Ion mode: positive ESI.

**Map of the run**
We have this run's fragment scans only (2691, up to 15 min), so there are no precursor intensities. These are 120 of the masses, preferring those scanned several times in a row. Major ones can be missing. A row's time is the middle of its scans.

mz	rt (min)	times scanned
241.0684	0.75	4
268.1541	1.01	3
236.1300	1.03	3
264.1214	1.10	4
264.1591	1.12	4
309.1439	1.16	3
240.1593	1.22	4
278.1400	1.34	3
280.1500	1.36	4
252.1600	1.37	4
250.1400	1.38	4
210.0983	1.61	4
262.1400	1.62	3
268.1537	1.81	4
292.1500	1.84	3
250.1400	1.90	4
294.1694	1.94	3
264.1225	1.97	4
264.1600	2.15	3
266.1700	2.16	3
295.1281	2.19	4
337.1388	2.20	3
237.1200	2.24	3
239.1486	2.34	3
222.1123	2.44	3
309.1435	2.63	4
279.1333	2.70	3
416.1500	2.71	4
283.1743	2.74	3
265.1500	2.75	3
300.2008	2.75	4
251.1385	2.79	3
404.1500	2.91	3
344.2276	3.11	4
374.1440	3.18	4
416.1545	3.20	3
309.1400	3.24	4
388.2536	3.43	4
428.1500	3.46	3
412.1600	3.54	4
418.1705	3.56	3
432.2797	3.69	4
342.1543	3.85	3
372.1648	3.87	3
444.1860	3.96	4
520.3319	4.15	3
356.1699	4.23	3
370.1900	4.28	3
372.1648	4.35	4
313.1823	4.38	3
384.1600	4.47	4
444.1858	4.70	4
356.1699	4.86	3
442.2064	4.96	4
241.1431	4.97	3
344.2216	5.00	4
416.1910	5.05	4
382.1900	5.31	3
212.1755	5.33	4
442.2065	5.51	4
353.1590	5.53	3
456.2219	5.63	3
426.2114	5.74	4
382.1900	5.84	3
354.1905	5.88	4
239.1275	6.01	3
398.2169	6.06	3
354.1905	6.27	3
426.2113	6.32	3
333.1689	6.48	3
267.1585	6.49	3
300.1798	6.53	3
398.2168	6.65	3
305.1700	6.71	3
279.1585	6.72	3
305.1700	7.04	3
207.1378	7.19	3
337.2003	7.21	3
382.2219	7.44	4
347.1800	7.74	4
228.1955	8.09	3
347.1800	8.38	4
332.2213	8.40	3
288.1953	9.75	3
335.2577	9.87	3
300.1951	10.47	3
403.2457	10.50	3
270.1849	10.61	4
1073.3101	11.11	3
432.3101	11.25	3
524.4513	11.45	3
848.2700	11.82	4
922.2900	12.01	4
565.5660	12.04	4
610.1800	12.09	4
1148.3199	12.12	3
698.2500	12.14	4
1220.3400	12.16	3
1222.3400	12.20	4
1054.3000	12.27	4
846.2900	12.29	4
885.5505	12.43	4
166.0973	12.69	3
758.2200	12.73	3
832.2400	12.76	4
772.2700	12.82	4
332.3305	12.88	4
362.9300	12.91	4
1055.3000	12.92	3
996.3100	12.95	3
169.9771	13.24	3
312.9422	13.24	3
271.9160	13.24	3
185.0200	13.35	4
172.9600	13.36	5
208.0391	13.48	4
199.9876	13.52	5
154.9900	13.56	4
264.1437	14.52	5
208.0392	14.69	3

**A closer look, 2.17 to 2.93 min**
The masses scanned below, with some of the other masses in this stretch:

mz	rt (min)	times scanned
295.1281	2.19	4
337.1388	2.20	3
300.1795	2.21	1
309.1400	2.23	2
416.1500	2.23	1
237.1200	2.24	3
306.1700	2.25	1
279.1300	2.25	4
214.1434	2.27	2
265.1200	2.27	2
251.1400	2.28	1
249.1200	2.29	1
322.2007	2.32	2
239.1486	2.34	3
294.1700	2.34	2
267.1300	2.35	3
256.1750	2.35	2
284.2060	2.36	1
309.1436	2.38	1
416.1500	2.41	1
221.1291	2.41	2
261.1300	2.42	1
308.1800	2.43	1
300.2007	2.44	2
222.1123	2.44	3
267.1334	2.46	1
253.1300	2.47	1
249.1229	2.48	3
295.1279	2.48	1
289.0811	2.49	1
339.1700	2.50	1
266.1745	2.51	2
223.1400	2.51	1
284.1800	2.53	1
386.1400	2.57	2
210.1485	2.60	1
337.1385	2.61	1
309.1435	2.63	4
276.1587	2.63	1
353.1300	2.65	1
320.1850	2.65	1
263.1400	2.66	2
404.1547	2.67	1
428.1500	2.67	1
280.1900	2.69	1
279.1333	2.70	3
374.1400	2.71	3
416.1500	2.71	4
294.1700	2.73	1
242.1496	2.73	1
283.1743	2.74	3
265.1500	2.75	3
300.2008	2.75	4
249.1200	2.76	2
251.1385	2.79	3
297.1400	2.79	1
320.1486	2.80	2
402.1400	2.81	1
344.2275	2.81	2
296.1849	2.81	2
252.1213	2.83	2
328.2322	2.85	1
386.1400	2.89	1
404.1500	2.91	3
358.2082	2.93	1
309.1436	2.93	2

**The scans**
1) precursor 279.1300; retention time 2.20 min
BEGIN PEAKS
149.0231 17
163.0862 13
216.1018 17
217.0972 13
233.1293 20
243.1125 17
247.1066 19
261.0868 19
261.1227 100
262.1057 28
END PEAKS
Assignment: No annotation.

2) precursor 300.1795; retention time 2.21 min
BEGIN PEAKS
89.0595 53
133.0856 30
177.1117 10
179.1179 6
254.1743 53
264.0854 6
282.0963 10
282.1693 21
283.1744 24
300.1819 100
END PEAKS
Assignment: Precursor loses H2O to 282.1693, CH2O2 to 254.1743. Formula candidates: C15H26NO5+, score 0.96. If right, neutral C15H25NO5, [M+H]+. Under C15H26NO5+: peaks explained: 282.1693 C15H24NO4+, 254.1743 C14H24NO3+, 177.1117 C8H17O4+, 89.0595 C4H9O2+.

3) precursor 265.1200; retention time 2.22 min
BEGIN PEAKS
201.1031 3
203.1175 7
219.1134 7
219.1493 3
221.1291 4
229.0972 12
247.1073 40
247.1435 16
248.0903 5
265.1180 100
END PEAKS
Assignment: Precursor loses CO2 to 221.1291, CH2O2 to 219.1134.

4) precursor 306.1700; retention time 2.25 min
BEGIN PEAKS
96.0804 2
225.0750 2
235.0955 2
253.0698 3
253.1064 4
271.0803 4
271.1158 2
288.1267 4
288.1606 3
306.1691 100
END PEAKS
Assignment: Ion formula probably C17H24NO4+. This scan alone may not settle the call.
Peak formulas, by exact mass: m/z 96.0804 C6H10N+; m/z 235.0955 C13H15O4+ (C4H9N lost); m/z 306.1691 precursor

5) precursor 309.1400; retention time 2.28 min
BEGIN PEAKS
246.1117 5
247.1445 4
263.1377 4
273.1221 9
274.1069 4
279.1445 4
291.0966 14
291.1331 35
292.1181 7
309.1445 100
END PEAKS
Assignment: No confident match or formula.

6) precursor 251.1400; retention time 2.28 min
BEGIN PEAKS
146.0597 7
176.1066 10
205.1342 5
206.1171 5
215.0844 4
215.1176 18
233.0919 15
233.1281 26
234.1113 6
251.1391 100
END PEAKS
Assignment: Ion C13H19N2O3+, likely [M+H]+ of C13H18N2O3; structure open.
Peak formulas, by exact mass: m/z 146.0597 C9H8NO+; m/z 176.1066 C11H14NO+ (C2H5NO2 lost); m/z 206.1171 C12H16NO2+ (CH3NO lost); m/z 215.1176 C13H15N2O+ (2 H2O lost); m/z 233.1281 C13H17N2O2+ (H2O lost); m/z 234.1113 C13H16NO3+ (NH3 lost); m/z 251.1391 precursor

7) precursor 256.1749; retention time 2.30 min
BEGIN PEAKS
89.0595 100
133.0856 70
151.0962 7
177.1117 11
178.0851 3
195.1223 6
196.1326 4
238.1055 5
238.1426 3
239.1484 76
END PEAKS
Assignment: [M+NH4]+ of C10H22O6; best candidate, uncertain: pentaethylene glycol, OCCOCCOCCOCCOCCO. Class: Organooxygen compounds.
Peak formulas, by exact mass: m/z 89.0595 C4H9O2+; m/z 151.0962 C6H15O4+; m/z 177.1117 C8H17O4+; m/z 195.1223 C8H19O5+ (C2H7NO lost); m/z 239.1484 C10H23O6+ (NH3 lost)
Possible structures for C10H22O6 [M+NH4]+ (probability): pentaethylene glycol, OCCOCCOCCOCCOCCO: 51%; something else: 49%

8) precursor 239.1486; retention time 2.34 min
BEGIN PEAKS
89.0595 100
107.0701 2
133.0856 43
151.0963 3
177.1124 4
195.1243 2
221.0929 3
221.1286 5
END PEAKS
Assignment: Comes out with scan 7, and together they fit one molecule, C10H22O6, as [M+NH4]+ there and [M+H]+ here. [M+H]+ of C10H22O6; best candidate, uncertain: pentaethylene glycol, OCCOCCOCCOCCOCCO. Class: Organooxygen compounds.
Peak formulas, by exact mass: m/z 89.0595 C4H9O2+
Possible structures for C10H22O6 [M+H]+ (probability): pentaethylene glycol, OCCOCCOCCOCCOCCO: 56%; something else: 44%

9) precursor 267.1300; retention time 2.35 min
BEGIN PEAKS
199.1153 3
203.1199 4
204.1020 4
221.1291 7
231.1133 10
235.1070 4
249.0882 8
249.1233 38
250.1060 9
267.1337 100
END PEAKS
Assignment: Likely calcium adduct ion: CaC10H27O3S+.

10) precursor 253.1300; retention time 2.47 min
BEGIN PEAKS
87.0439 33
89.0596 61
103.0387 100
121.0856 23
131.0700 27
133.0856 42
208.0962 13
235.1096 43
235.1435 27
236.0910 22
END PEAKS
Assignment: Fragments with one fitting formula: 131.0700 C6H11O3+, 103.0387 C4H7O3+, 89.0596 C4H9O2+, 87.0439 C4H7O2+. Possible markers: 89.0596 (polyethylene glycol unit).

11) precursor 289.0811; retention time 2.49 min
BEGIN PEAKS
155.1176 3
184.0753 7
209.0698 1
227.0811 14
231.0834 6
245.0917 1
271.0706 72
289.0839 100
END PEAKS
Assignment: Precursor loses H2O to 271.0706. Formula candidates: C14H13N2O5+, score 0.82; C10H19NaO6P+, score 0.17. If right, neutral C14H12N2O5, [M+H]+. Under C14H13N2O5+: assigned ions: 271.0706 C14H11N2O4+, 227.0811 C13H11N2O2+, 184.0753 C12H10NO+.

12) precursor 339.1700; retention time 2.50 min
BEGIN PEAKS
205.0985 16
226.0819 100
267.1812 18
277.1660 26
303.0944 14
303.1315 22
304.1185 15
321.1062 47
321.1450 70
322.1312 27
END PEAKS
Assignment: Unknown.

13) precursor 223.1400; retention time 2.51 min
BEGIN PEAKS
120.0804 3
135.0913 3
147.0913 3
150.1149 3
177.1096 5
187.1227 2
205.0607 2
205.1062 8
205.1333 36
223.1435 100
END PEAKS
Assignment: Not annotated.

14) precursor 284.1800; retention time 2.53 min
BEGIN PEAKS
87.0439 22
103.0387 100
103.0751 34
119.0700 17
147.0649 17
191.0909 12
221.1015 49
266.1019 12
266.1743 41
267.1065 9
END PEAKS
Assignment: Fragments with one fitting formula: 119.0700 C5H11O3+, 103.0751 C5H11O2+.

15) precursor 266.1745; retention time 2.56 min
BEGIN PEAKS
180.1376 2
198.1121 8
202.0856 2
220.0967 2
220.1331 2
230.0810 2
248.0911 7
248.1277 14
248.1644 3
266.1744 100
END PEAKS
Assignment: The ion is C15H24NO3+. This scan alone may not settle the call.

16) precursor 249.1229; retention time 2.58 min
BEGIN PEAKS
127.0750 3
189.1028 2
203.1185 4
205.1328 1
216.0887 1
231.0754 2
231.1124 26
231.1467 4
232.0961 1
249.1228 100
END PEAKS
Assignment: Ion C13H17N2O3+, likely [M+H]+ of C13H16N2O3; structure open.
Peak formulas, by exact mass: m/z 127.0750 C7H11O2+; m/z 189.1028 C11H13N2O+ (C2H4O2 lost); m/z 205.1328 C12H17N2O+ (CO2 lost); m/z 231.1124 C13H15N2O2+ (H2O lost); m/z 232.0961 C13H14NO3+ (NH3 lost); m/z 249.1228 precursor
Possible structures for C13H16N2O3 [M+H]+ (probability): CC1=C(N2CC2)C(=O)C(CCO)=C(N2CC2)C1=O: 7%; Cc1c(CO)c2c(n1C)C(=O)C=C(N(C)C)C2=O: 7%; something else: 86%

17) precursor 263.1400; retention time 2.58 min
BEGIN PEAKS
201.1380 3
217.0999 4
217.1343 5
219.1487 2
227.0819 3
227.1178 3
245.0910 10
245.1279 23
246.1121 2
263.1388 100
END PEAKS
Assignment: Ion formula probably C14H19N2O3+.
Peak formulas, by exact mass: m/z 201.1380 C13H17N2+ (CH2O3 lost); m/z 219.1487 C13H19N2O+ (CO2 lost); m/z 227.1178 C14H15N2O+ (2 H2O lost); m/z 245.1279 C14H17N2O2+ (H2O lost); m/z 246.1121 C14H16NO3+ (NH3 lost); m/z 263.1388 precursor

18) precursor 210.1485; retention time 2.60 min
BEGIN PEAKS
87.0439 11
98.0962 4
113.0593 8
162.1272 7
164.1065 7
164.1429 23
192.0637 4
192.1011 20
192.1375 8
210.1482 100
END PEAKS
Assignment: Ion C12H20NO2+, likely [M+H]+ of C12H19NO2; structure open.
Peak formulas, by exact mass: m/z 87.0439 C4H7O2+; m/z 98.0962 C6H12N+; m/z 113.0593 C6H9O2+ (C6H11N lost); m/z 162.1272 C11H16N+ (CH4O2 lost); m/z 164.1065 C10H14NO+ (C2H6O lost); m/z 164.1429 C11H18N+ (CH2O2 lost); m/z 192.1375 C12H18NO+ (H2O lost); m/z 210.1482 precursor

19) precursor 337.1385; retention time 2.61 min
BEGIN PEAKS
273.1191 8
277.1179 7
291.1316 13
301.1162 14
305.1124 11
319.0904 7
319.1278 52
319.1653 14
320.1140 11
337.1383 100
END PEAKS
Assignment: Ion C16H21N2O6+, likely [M+H]+ of C16H20N2O6; structure open.
Peak formulas, by exact mass: m/z 273.1191 C12H19NO6+•; m/z 277.1179 C14H17N2O4+ (C2H4O2 lost); m/z 305.1124 C15H17N2O5+ (CH4O lost); m/z 319.1278 C16H19N2O5+ (H2O lost); m/z 337.1383 precursor

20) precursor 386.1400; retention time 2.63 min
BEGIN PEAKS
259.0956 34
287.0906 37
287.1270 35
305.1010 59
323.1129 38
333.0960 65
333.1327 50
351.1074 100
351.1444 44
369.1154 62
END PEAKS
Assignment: Unassigned.

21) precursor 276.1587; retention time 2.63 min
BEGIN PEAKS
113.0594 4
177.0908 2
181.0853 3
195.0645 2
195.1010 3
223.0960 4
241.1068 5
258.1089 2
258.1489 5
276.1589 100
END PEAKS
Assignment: The ion is C16H22NO3+.
Peak formulas, by exact mass: m/z 113.0594 C6H9O2+; m/z 177.0908 C11H13O2+ (C5H9NO lost); m/z 181.0853 C10H13O3+ (C6H9N lost); m/z 195.1010 C11H15O3+ (C5H7N lost); m/z 258.1489 C16H20NO2+ (H2O lost); m/z 276.1589 precursor

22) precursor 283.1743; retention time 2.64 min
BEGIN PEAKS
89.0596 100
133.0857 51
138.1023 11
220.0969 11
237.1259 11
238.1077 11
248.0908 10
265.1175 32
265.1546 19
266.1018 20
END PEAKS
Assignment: Fragments with one fitting formula: 138.1023 C7H12N3+, 89.0596 C4H9O2+. Possible markers: 89.0596 (polyethylene glycol unit).

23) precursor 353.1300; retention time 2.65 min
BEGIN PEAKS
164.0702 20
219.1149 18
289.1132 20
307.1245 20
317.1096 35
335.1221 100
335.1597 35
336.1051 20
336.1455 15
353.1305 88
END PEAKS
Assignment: Reads as metal adduct ion.

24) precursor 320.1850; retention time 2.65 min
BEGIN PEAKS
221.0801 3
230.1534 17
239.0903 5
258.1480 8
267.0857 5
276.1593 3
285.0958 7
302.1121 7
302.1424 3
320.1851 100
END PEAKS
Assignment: Ion formula probably C18H26NO4+.
Peak formulas, by exact mass: m/z 221.0801 C12H13O4+ (C6H13N lost); m/z 230.1534 C15H20NO+ (C3H6O3 lost); m/z 258.1480 C16H20NO2+ (C2H6O2 lost); m/z 276.1593 C16H22NO3+ (C2H4O lost); m/z 320.1851 precursor

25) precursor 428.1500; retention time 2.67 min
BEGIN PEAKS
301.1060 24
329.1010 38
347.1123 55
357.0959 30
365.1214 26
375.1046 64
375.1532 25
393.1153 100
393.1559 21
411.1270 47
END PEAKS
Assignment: Not annotated.

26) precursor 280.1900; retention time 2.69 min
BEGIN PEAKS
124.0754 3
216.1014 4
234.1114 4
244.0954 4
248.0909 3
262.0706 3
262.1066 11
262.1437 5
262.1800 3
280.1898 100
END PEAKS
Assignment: Precursor loses H2O to 262.1800. Fragments with one fitting formula: 124.0754 C7H10NO+.

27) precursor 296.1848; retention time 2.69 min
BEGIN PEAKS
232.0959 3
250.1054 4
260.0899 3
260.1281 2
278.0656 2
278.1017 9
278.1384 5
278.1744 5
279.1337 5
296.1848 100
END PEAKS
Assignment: Ion formula probably C16H26NO4+. This scan alone may not settle the call.

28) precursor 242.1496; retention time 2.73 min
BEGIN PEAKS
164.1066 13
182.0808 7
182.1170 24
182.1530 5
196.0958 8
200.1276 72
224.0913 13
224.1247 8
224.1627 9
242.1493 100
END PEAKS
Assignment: Ion C11H20N3O3+, likely [M+H]+ of C11H19N3O3; structure open.
Peak formulas, by exact mass: m/z 164.1066 C10H14NO+ (CH6N2O2 lost); m/z 182.0808 C9H12NO3+ (C2H8N2 lost); m/z 182.1170 C10H16NO2+ (CH4N2O lost); m/z 196.0958 C10H14NO3+ (CH6N2 lost); m/z 200.1276 C10H18NO3+ (CH2N2 lost); m/z 242.1493 precursor
Possible structures for C11H19N3O3 [M+H]+ (probability): CC1(O)CC2CNC(=N)NC2(C)C(=O)CC1O: 6%; CC12CC3CNC(=N)NC3(C)C(O)(CC1O)O2: 4%; something else: 90%

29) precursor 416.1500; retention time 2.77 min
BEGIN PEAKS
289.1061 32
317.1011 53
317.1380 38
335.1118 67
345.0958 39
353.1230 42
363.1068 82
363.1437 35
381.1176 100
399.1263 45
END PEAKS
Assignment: No annotation.

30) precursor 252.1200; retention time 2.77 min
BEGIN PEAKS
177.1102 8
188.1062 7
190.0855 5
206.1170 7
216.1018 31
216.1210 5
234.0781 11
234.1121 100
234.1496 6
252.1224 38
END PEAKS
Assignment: Ion C13H18NO4+, likely [M+H]+ of C13H17NO4; structure open.
Peak formulas, by exact mass: m/z 188.1062 C12H14NO+ (CH2O2 + H2O lost); m/z 190.0855 C11H12NO2+ (C2H6O2 lost); m/z 206.1170 C12H16NO2+ (CH2O2 lost); m/z 216.1018 C13H14NO2+ (2 H2O lost); m/z 234.1121 C13H16NO3+ (H2O lost); m/z 252.1224 precursor

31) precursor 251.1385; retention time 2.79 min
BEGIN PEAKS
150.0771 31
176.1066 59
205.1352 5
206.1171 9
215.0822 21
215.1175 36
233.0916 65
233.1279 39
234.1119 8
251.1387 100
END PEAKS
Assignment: Ion C13H19N2O3+, likely [M+H]+ of C13H18N2O3; structure open.
Peak formulas, by exact mass: m/z 176.1066 C11H14NO+ (C2H5NO2 lost); m/z 206.1171 C12H16NO2+ (CH3NO lost); m/z 215.1175 C13H15N2O+ (2 H2O lost); m/z 233.1279 C13H17N2O2+ (H2O lost); m/z 234.1119 C13H16NO3+ (NH3 lost); m/z 251.1387 precursor

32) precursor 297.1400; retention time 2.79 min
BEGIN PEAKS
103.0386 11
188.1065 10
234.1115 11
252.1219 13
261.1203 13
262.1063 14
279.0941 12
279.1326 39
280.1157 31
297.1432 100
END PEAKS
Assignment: Fragments with one fitting formula: 103.0386 C4H7O3+.

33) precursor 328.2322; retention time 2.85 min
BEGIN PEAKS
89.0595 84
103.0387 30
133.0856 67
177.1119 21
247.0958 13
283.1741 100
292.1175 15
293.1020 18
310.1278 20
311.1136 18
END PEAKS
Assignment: Ion C14H34NO7+, likely [M+NH4]+ of C14H30O7; structure open. Class: Organooxygen compounds. This scan alone may not settle the call.
Peak formulas, by exact mass: m/z 89.0595 C4H9O2+; m/z 103.0387 C4H7O3+; m/z 177.1119 C8H17O4+; m/z 283.1741 C12H27O7+ (C2H7N lost)

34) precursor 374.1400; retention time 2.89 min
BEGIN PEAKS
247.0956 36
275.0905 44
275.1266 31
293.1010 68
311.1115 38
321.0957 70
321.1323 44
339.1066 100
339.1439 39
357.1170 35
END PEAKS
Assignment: Likely calcium adduct ion: CaC16H29NO4Cl+.

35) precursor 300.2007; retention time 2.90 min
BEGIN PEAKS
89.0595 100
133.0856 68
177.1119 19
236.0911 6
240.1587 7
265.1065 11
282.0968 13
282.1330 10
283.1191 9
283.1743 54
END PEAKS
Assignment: Ion formula probably C12H30NO7+. Another ion of the same compound would help confirm this.
Peak formulas, by exact mass: m/z 89.0595 C4H9O2+; m/z 283.1743 C12H27O7+ (NH3 lost)

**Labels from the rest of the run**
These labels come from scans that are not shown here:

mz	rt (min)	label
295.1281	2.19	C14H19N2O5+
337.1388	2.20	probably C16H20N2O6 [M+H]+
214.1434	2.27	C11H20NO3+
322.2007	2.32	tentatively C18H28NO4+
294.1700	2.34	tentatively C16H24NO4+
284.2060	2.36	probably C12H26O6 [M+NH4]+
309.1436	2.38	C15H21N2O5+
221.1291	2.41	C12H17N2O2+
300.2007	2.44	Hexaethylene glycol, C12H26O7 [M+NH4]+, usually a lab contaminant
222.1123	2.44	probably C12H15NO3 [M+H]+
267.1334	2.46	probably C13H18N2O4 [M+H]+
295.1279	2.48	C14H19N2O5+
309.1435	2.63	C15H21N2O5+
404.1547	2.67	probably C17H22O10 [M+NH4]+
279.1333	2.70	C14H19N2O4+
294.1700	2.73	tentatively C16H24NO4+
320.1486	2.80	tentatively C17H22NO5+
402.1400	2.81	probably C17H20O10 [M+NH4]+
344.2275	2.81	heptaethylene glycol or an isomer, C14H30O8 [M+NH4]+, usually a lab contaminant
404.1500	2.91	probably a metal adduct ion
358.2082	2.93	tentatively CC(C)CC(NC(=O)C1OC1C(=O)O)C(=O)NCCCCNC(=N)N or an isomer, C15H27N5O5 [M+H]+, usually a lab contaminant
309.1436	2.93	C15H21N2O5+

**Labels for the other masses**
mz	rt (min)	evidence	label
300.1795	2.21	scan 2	unassigned
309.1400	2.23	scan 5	unassigned
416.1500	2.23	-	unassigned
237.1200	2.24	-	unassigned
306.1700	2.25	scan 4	tentatively C17H24NO4+
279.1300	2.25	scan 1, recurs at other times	unassigned (perhaps background, or a peak's tail)
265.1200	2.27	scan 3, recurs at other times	unassigned (perhaps background, or a peak's tail)
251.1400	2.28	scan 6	probably C13H18N2O3 [M+H]+
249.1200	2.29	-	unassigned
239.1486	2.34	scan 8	tentatively pentaethylene glycol, C10H22O6 [M+H]+, usually a lab contaminant
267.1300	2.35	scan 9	probably a calcium adduct ion
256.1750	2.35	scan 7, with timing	probably [M+NH4]+ of the molecule that gives 239.1486 (tentatively pentaethylene glycol), usually a lab contaminant
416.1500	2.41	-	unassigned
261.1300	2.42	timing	probably [M+Na]+ of the molecule that gives 239.1486 (tentatively pentaethylene glycol), usually a lab contaminant
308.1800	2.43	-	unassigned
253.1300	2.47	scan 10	unassigned
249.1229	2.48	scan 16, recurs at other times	probably C13H16N2O3 [M+H]+ (perhaps background, or a peak's tail)
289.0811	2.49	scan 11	unassigned
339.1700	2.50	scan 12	unassigned
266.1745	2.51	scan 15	probably C15H24NO3+
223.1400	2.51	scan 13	unassigned
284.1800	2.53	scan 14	unassigned
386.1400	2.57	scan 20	unassigned
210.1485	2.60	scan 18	probably C12H19NO2 [M+H]+
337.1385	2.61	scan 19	probably C16H20N2O6 [M+H]+
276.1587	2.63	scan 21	C16H22NO3+
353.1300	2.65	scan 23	probably a metal adduct ion
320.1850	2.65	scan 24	tentatively C18H26NO4+
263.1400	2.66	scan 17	tentatively C14H19N2O3+
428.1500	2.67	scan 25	unassigned
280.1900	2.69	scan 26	unassigned
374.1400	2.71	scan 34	probably a calcium adduct ion
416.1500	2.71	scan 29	unassigned
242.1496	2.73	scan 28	probably C11H19N3O3 [M+H]+
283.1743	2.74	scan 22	unassigned
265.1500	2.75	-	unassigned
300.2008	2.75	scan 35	tentatively C12H30NO7+, in a PEG-type series, so probably a contaminant
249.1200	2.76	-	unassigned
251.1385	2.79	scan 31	probably C13H18N2O3 [M+H]+
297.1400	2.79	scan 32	unassigned
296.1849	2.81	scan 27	tentatively C16H26NO4+
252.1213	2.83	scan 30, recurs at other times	probably C13H17NO4 [M+H]+ (perhaps background, or a peak's tail)
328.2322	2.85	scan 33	probably C14H30O7 [M+NH4]+
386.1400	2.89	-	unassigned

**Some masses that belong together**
- At 2.34 min, 3 masses probably come from one molecule, tentatively pentaethylene glycol (C10H22O6), usually a lab contaminant: 239.1486 [M+H]+, 261.1300 [M+Na]+ and 256.1750 [M+NH4]+.